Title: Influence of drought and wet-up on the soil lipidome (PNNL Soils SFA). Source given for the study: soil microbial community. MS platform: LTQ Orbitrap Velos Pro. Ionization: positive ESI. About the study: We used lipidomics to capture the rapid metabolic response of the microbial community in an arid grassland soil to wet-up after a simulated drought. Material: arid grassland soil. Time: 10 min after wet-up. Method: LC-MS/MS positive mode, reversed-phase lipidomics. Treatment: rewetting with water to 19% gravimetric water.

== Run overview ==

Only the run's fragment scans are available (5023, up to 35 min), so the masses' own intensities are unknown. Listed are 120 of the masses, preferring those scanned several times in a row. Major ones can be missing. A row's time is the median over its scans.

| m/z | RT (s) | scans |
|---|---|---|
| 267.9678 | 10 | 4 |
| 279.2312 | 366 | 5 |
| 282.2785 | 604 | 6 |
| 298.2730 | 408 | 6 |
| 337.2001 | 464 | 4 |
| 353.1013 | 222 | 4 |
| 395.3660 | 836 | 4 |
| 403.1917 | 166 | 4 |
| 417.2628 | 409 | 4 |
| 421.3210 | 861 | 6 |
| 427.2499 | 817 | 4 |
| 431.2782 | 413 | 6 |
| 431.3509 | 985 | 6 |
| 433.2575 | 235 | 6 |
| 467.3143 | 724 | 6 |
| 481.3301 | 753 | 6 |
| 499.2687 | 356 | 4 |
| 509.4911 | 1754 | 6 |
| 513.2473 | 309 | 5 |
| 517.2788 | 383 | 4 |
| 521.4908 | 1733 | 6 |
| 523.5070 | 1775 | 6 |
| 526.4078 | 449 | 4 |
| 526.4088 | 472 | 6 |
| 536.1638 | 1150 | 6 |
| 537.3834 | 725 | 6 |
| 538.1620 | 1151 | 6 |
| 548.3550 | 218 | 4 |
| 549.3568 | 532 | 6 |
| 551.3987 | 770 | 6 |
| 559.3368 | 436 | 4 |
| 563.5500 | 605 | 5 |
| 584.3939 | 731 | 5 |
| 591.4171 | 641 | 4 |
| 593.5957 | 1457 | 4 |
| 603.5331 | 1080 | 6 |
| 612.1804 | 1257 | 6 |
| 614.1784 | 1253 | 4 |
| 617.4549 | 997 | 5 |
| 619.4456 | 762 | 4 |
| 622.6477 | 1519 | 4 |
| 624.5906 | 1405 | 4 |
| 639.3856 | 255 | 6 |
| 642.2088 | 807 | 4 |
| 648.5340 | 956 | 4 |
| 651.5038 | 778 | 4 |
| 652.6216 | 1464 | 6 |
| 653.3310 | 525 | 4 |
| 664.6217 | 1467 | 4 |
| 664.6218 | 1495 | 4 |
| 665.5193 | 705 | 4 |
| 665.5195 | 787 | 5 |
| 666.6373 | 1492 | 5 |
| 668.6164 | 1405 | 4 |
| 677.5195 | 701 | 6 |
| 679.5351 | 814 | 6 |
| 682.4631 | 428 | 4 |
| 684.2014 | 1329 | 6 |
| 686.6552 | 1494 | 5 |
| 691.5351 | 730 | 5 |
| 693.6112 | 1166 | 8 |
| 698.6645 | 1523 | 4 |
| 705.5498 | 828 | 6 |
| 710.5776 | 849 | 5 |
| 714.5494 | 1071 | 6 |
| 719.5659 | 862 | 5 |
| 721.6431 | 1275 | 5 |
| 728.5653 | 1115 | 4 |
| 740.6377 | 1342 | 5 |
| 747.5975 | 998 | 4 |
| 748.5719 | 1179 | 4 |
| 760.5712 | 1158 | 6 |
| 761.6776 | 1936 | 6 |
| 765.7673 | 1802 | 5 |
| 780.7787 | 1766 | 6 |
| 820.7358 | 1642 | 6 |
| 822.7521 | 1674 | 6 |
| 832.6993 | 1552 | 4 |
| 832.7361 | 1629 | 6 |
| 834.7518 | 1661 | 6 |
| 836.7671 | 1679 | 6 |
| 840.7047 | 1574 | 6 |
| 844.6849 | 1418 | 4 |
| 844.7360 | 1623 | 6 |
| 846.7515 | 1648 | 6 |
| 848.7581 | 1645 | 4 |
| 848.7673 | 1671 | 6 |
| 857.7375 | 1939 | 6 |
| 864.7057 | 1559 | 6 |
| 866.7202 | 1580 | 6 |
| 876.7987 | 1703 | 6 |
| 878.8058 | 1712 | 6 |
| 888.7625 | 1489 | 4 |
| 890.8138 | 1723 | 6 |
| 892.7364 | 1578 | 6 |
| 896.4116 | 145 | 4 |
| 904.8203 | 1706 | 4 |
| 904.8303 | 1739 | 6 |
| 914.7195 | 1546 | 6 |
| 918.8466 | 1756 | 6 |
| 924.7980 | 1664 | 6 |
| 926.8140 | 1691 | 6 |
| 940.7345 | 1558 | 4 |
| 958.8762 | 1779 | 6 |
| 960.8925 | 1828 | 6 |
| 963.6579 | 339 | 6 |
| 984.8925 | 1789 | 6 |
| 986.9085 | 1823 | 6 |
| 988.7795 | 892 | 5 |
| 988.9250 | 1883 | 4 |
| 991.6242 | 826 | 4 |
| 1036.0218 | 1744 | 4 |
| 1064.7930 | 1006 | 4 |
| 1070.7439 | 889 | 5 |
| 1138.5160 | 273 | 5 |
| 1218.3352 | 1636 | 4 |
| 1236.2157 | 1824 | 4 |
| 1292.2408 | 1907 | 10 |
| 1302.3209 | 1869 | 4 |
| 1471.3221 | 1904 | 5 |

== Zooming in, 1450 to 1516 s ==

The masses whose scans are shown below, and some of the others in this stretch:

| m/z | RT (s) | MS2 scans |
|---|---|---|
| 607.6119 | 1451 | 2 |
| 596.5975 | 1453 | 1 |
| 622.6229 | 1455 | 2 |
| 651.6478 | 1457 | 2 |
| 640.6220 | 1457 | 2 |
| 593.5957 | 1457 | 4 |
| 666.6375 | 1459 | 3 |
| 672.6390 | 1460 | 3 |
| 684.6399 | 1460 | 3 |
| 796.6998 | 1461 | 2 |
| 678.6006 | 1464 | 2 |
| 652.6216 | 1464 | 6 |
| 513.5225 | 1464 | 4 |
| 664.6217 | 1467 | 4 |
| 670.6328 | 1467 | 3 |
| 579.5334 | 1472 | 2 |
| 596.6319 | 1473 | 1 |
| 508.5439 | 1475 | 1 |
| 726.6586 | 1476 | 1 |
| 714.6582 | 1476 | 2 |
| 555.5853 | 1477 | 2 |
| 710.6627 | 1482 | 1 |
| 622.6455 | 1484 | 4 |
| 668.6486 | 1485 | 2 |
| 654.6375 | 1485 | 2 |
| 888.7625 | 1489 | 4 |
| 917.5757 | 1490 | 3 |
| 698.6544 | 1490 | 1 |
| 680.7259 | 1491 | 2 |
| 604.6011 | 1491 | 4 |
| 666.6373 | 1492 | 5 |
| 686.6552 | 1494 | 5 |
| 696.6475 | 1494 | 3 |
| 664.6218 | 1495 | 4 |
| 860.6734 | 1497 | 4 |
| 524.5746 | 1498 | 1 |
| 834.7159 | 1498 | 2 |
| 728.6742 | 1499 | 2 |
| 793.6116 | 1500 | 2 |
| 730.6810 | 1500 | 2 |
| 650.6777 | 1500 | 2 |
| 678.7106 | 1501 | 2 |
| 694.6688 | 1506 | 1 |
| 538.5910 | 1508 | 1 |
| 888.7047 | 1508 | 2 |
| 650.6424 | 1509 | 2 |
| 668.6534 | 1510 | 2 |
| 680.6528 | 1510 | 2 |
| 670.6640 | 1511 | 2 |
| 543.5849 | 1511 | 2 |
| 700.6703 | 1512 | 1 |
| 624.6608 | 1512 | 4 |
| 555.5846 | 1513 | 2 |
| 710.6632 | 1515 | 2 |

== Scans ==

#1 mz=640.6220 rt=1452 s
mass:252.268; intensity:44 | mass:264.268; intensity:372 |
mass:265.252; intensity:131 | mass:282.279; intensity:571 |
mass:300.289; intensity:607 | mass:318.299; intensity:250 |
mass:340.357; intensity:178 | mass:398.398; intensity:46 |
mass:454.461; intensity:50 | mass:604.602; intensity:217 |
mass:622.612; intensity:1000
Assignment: Likely the lipid Cer 40:0;O3 (C40H81NO4, [M+H]+).
Peak assignments: 622.612: C40H80NO3+ loss of H2O | 604.602: C40H78NO2+ loss of 2 H2O | 454.461: C29H60NO2+ | 398.398: C25H52NO2+ | 340.357: C22H46NO+ | 318.299: C18H40NO3+ | 300.289: C18H38NO2+ | 282.279: C18H36NO+ | 265.252: C18H33O+ | 264.268: C18H34N+ | 252.268: C17H34N+

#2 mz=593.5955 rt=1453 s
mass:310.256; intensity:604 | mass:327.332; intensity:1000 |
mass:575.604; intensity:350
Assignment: Ion formula probably C38H77N2O2+. Much of the strong signal is not assigned to this ion.

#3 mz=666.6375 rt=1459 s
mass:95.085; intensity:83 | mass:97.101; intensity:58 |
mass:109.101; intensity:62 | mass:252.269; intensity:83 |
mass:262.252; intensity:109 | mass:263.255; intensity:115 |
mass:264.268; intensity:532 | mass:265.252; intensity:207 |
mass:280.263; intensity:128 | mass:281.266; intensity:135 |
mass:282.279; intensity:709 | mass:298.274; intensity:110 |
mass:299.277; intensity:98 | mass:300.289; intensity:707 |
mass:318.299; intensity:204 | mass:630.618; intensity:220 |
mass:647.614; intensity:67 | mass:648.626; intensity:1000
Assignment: The ion is C42H84NO4+.
Peak assignments: 648.626: C42H82NO3+ loss of H2O | 630.618: C42H80NO2+ loss of 2 H2O | 318.299: C18H40NO3+ | 300.289: C18H38NO2+ | 298.274: C18H36NO2+ | 282.279: C18H36NO+ | 280.263: C18H34NO+ | 265.252: C18H33O+ | 264.268: C18H34N+ | 262.252: C18H32N+ | 252.269: C17H34N+ | 109.101: C8H13+ | 97.101: C7H13+ | 95.085: C7H11+

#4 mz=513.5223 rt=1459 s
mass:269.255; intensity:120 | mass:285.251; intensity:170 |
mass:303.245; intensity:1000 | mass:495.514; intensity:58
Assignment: The ion is C33H69O3+. This scan alone may not settle the call. Much of the strong signal is not assigned to this ion.

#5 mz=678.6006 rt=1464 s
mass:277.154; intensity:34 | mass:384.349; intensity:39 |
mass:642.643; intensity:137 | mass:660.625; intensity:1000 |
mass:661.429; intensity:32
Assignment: Ion formula probably C42H80NO5+. This scan alone may not settle the call. Much of the strong signal is not assigned to this ion.

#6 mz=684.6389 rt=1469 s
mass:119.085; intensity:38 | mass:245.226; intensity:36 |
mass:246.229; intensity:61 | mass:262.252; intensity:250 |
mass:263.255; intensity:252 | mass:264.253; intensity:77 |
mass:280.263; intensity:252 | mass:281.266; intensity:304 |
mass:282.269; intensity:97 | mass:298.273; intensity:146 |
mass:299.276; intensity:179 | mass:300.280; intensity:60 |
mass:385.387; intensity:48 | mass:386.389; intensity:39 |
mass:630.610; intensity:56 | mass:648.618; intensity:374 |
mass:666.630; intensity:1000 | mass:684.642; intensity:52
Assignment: Ion formula probably C42H84NO5+. The selected precursor is its M+2 isotope peak.

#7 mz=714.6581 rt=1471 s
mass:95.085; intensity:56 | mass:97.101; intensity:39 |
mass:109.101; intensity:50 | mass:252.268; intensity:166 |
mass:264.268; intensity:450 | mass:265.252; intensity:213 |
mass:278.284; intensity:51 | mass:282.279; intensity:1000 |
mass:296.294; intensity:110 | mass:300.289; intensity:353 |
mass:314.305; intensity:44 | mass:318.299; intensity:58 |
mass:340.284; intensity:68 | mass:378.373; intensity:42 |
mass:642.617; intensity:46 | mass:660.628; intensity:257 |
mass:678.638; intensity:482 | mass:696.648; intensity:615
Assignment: Tentatively the lipid Cer 43:0;O5 (C43H87NO6, [M+H]+).
Peak assignments: 696.648: C43H86NO5+ loss of H2O | 678.638: C43H84NO4+ loss of 2 H2O | 660.628: C43H82NO3+ loss of 3 H2O | 642.617: C43H80NO2+ | 378.373: C25H48NO+ | 340.284: C20H38NO3+ | 318.299: C18H40NO3+ | 314.305: C19H40NO2+ | 300.289: C18H38NO2+ | 296.294: C19H38NO+ | 282.279: C18H36NO+ | 278.284: C19H36N+ | 265.252: C18H33O+ | 264.268: C18H34N+ | 252.268: C17H34N+ | 109.101: C8H13+ | 95.085: C7H11+

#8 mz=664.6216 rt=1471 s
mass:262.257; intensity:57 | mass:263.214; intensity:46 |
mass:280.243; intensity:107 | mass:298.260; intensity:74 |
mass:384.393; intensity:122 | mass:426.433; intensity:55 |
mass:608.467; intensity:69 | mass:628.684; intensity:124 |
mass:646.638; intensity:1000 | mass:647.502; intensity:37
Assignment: The ion is C42H82NO4+. This scan alone may not settle the call. Much of the strong signal is not assigned to this ion.

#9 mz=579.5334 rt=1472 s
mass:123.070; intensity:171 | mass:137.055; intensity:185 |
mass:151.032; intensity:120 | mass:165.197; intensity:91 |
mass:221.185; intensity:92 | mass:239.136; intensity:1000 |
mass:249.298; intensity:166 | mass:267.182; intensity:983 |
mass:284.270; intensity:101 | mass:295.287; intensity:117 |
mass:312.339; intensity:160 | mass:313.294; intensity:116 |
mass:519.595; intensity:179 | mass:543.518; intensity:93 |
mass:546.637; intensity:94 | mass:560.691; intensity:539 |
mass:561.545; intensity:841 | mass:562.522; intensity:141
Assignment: The ion is C37H71O4+. This scan alone may not settle the call.

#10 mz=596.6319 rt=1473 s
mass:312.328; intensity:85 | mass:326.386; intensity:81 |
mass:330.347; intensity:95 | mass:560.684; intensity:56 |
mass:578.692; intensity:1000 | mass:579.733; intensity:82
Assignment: Likely inorganic or metal-containing ion. This scan alone may not settle the call.

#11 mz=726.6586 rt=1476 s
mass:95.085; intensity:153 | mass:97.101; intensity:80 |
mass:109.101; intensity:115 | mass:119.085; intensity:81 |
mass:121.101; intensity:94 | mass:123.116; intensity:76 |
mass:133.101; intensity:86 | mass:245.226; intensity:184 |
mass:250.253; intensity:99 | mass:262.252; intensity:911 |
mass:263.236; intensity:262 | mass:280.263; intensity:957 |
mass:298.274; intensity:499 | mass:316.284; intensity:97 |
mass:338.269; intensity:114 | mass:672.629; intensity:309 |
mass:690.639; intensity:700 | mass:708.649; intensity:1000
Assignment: Tentatively the lipid Cer 44:1;O5 (C44H87NO6, [M+H]+).
Peak assignments: 708.649: C44H86NO5+ loss of H2O | 690.639: C44H84NO4+ loss of 2 H2O | 672.629: C44H82NO3+ loss of 3 H2O | 338.269: C20H36NO3+ | 316.284: C18H38NO3+ | 298.274: C18H36NO2+ | 280.263: C18H34NO+ | 263.236: C18H31O+ | 262.252: C18H32N+ | 250.253: C17H32N+ | 245.226: C18H29+ | 133.101: C10H13+ | 123.116: C9H15+ | 121.101: C9H13+ | 119.085: C9H11+ | 109.101: C8H13+ | 97.101: C7H13+ | 95.085: C7H11+

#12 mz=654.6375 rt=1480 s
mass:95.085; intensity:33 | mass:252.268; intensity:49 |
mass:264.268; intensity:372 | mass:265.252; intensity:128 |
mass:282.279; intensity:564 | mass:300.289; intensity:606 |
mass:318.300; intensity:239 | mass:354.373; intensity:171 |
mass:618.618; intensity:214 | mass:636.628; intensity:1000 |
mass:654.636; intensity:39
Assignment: Likely the lipid Cer 41:0;O3 (C41H83NO4, [M+H]+).
Peak assignments: 654.636: C41H84NO4+ (precursor) | 636.628: C41H82NO3+ loss of H2O | 618.618: C41H80NO2+ loss of 2 H2O | 354.373: C23H48NO+ | 318.300: C18H40NO3+ | 300.289: C18H38NO2+ | 282.279: C18H36NO+ | 265.252: C18H33O+ | 264.268: C18H34N+ | 252.268: C17H34N+

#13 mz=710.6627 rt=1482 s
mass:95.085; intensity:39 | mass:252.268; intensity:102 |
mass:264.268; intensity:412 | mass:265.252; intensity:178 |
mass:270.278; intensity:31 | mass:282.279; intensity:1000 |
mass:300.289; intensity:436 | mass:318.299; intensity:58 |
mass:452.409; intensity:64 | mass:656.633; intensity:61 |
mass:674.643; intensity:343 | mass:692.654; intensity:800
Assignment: Tentatively the lipid Cer 44:1;O4 (C44H87NO5, [M+H]+).
Peak assignments: 692.654: C44H86NO4+ loss of H2O | 674.643: C44H84NO3+ loss of 2 H2O | 656.633: C44H82NO2+ loss of 3 H2O | 452.409: C28H54NO3+ | 318.299: C18H40NO3+ | 300.289: C18H38NO2+ | 282.279: C18H36NO+ | 265.252: C18H33O+ | 264.268: C18H34N+ | 252.268: C17H34N+

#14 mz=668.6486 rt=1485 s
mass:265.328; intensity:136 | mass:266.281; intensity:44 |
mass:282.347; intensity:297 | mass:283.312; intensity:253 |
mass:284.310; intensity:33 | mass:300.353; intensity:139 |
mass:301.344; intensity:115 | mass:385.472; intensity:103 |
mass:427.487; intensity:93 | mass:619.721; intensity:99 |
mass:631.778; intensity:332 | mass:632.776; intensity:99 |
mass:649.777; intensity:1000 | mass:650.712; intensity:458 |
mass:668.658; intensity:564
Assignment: Likely inorganic or metal-containing ion. This scan alone may not settle the call.

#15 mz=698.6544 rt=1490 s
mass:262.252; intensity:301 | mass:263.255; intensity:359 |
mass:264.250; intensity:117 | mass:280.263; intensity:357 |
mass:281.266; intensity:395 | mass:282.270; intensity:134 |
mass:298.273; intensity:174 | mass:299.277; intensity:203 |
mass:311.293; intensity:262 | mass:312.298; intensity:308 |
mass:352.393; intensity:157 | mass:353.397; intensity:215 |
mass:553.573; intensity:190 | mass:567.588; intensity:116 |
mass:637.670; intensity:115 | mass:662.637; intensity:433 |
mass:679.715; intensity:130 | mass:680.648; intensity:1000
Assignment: Ion formula probably C43H86NO5+. The selected precursor is its M+2 isotope peak.

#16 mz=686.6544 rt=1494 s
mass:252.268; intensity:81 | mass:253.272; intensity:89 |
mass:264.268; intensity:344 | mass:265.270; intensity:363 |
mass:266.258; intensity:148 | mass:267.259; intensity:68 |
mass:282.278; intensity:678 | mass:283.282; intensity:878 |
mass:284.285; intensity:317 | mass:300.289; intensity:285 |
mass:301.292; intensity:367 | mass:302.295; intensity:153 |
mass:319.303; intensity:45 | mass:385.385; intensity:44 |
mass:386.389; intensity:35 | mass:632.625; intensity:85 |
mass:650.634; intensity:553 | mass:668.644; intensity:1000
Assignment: Ion formula probably C42H86NO5+. The selected precursor is its M+2 isotope peak.

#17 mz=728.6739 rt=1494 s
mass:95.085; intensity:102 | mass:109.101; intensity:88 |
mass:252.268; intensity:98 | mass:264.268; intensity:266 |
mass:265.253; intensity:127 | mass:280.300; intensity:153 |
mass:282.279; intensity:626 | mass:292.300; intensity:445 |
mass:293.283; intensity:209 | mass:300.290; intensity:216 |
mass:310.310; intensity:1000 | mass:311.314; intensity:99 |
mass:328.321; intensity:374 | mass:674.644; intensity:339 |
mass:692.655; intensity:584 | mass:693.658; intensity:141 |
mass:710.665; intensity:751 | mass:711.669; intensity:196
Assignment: Tentatively the lipid Cer 44:0;O5 (C44H89NO6, [M+H]+).
Peak assignments: 710.665: C44H88NO5+ loss of H2O | 692.655: C44H86NO4+ loss of 2 H2O | 674.644: C44H84NO3+ loss of 3 H2O | 328.321: C20H42NO2+ | 310.310: C20H40NO+ | 300.290: C18H38NO2+ | 293.283: C20H37O+ | 292.300: C20H38N+ | 282.279: C18H36NO+ | 280.300: C19H38N+ | 265.253: C18H33O+ | 264.268: C18H34N+ | 252.268: C17H34N+ | 109.101: C8H13+ | 95.085: C7H11+

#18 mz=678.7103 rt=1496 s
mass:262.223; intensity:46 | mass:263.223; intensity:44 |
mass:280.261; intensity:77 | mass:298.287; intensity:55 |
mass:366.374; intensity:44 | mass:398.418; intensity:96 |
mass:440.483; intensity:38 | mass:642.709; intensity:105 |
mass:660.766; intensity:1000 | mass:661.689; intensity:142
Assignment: Likely inorganic or metal-containing ion. This scan alone may not settle the call.

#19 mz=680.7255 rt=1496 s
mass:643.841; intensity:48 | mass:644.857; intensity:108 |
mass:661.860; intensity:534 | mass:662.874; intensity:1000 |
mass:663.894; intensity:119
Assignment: Likely inorganic or metal-containing ion.

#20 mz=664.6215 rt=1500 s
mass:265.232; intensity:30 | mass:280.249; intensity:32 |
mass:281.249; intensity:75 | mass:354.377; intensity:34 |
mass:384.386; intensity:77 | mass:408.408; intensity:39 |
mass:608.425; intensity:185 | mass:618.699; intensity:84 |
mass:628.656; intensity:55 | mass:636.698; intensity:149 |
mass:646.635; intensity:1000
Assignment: The ion is C42H82NO4+. This scan alone may not settle the call. Much of the strong signal is not assigned to this ion.

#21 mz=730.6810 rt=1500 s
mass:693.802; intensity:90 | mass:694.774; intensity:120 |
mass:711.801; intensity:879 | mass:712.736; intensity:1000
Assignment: Ion formula probably C44H90NO6+. The selected precursor is its M+2 isotope peak.

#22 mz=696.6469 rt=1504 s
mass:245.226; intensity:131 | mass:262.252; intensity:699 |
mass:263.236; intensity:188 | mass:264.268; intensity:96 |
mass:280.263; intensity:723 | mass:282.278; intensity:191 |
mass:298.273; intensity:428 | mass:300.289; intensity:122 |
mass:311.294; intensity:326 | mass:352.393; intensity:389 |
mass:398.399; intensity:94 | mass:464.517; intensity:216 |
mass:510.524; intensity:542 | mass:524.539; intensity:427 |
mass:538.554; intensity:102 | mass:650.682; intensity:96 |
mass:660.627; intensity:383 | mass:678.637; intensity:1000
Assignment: Likely formula C43H85NO5 ([M+H]+, ion C43H86NO5+).
Peak assignments: 678.637: C43H84NO4+ loss of H2O | 660.627: C43H82NO3+ loss of 2 H2O | 538.554: C35H72NO2+ | 524.539: C34H70NO2+ | 510.524: C33H68NO2+ | 464.517: C32H66N+ | 398.399: C25H52NO2+ | 352.393: C24H50N+ | 311.294: C20H39O2+ | 300.289: C18H38NO2+ | 298.273: C18H36NO2+ | 282.278: C18H36NO+ | 280.263: C18H34NO+ | 264.268: C18H34N+ | 263.236: C18H31O+ | 262.252: C18H32N+ | 245.226: C18H29+

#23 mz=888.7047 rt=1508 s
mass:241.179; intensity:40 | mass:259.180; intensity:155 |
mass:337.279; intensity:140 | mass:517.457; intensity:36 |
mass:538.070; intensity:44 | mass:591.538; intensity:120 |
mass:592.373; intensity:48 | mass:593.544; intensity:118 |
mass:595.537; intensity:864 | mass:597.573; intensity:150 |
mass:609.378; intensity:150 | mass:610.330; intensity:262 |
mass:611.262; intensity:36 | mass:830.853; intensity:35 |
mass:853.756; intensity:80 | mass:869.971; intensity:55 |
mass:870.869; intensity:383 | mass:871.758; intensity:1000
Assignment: The ion is C57H94NO6+. This scan alone may not settle the call. Much of the strong signal is not assigned to this ion.

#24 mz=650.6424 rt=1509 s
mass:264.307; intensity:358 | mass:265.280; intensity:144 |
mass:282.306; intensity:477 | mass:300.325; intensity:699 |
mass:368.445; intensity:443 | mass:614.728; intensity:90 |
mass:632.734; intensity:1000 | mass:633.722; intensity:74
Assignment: The ion is C42H84NO3+. This scan alone may not settle the call.

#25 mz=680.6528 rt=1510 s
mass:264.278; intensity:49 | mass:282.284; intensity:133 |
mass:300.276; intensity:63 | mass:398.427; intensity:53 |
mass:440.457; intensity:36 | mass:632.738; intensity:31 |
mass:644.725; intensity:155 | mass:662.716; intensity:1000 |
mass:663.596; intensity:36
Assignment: Ion formula probably C43H86NO4+. Much of the strong signal is not assigned to this ion.

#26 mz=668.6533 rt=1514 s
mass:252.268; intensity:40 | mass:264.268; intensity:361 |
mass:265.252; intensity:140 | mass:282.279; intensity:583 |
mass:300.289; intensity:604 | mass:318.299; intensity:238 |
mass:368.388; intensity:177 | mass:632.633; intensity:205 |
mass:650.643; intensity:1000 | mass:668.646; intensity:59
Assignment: Likely the lipid Cer 42:0;O3 (C42H85NO4, [M+H]+).
Peak assignments: 668.646: C42H86NO4+ (precursor) | 650.643: C42H84NO3+ loss of H2O | 632.633: C42H82NO2+ loss of 2 H2O | 368.388: C24H50NO+ | 318.299: C18H40NO3+ | 300.289: C18H38NO2+ | 282.279: C18H36NO+ | 265.252: C18H33O+ | 264.268: C18H34N+ | 252.268: C17H34N+

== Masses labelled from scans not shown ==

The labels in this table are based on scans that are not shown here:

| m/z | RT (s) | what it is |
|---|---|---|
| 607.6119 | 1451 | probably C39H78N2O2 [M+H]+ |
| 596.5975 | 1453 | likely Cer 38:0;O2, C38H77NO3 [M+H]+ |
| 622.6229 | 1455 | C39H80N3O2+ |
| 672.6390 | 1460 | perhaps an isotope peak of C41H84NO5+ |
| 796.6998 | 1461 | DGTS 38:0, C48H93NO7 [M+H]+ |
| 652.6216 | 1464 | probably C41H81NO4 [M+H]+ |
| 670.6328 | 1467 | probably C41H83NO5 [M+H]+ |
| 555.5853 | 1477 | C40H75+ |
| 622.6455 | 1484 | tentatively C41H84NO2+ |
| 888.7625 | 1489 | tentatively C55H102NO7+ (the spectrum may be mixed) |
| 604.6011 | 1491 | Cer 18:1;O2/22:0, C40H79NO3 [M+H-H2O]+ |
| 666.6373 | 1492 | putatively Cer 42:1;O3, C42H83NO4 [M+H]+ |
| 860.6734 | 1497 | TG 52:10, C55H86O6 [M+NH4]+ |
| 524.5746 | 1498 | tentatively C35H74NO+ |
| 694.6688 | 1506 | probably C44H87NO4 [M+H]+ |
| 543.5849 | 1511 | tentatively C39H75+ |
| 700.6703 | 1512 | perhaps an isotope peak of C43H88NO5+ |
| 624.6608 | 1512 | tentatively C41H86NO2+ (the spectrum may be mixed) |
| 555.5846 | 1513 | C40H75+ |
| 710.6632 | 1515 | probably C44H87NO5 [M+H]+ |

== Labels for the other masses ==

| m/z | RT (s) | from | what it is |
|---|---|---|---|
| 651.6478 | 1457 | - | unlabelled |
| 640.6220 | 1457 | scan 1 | likely Cer 40:0;O3, C40H81NO4 [M+H]+ |
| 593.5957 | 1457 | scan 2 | tentatively C38H77N2O2+ (the spectrum may be mixed) |
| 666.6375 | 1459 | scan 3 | C42H84NO4+ |
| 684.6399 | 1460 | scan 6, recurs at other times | perhaps an isotope peak of C42H84NO5+ (perhaps background, or a peak's tail) |
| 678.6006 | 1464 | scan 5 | tentatively C42H80NO5+ (the spectrum may be mixed) |
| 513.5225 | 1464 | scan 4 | probably C33H69O3+ (the spectrum may be mixed) |
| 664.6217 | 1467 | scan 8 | probably C42H82NO4+ (the spectrum may be mixed) |
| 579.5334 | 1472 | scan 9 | probably C37H71O4+ |
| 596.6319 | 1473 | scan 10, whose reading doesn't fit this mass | unlabelled |
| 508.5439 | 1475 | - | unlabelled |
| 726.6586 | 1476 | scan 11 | tentatively Cer 44:1;O5, C44H87NO6 [M+H]+ |
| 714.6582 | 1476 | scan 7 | tentatively Cer 43:0;O5, C43H87NO6 [M+H]+ |
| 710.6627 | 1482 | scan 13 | tentatively Cer 44:1;O4, C44H87NO5 [M+H]+ |
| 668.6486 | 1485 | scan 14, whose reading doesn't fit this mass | unlabelled |
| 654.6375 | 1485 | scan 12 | likely Cer 41:0;O3, C41H83NO4 [M+H]+ |
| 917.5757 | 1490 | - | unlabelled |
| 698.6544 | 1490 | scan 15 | perhaps an isotope peak of C43H86NO5+ |
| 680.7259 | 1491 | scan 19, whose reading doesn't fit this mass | unlabelled |
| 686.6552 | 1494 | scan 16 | perhaps an isotope peak of C42H86NO5+ |
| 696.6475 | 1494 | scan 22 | probably C43H85NO5 [M+H]+ |
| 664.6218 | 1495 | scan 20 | probably C42H82NO4+ (the spectrum may be mixed) |
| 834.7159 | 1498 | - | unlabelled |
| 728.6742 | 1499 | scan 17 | tentatively Cer 44:0;O5, C44H89NO6 [M+H]+ |
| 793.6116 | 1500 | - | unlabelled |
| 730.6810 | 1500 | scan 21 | perhaps an isotope peak of C44H90NO6+ |
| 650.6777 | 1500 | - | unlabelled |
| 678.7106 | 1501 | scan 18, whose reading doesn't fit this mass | unlabelled |
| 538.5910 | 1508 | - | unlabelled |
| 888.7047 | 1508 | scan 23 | probably C57H94NO6+ (the spectrum may be mixed) |
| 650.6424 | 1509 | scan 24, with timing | probably [M+H-H2O]+ of the molecule that gives 668.6534 (likely Cer 42:0;O3) |
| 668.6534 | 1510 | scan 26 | likely Cer 42:0;O3, C42H85NO4 [M+H]+ |
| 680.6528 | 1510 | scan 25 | tentatively C43H86NO4+ (the spectrum may be mixed) |
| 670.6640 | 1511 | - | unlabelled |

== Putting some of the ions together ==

- At 1510 s, 2 masses probably come from one molecule, likely Cer 42:0;O3 (C42H85NO4): 668.6534 [M+H]+ and 650.6424 [M+H-H2O]+.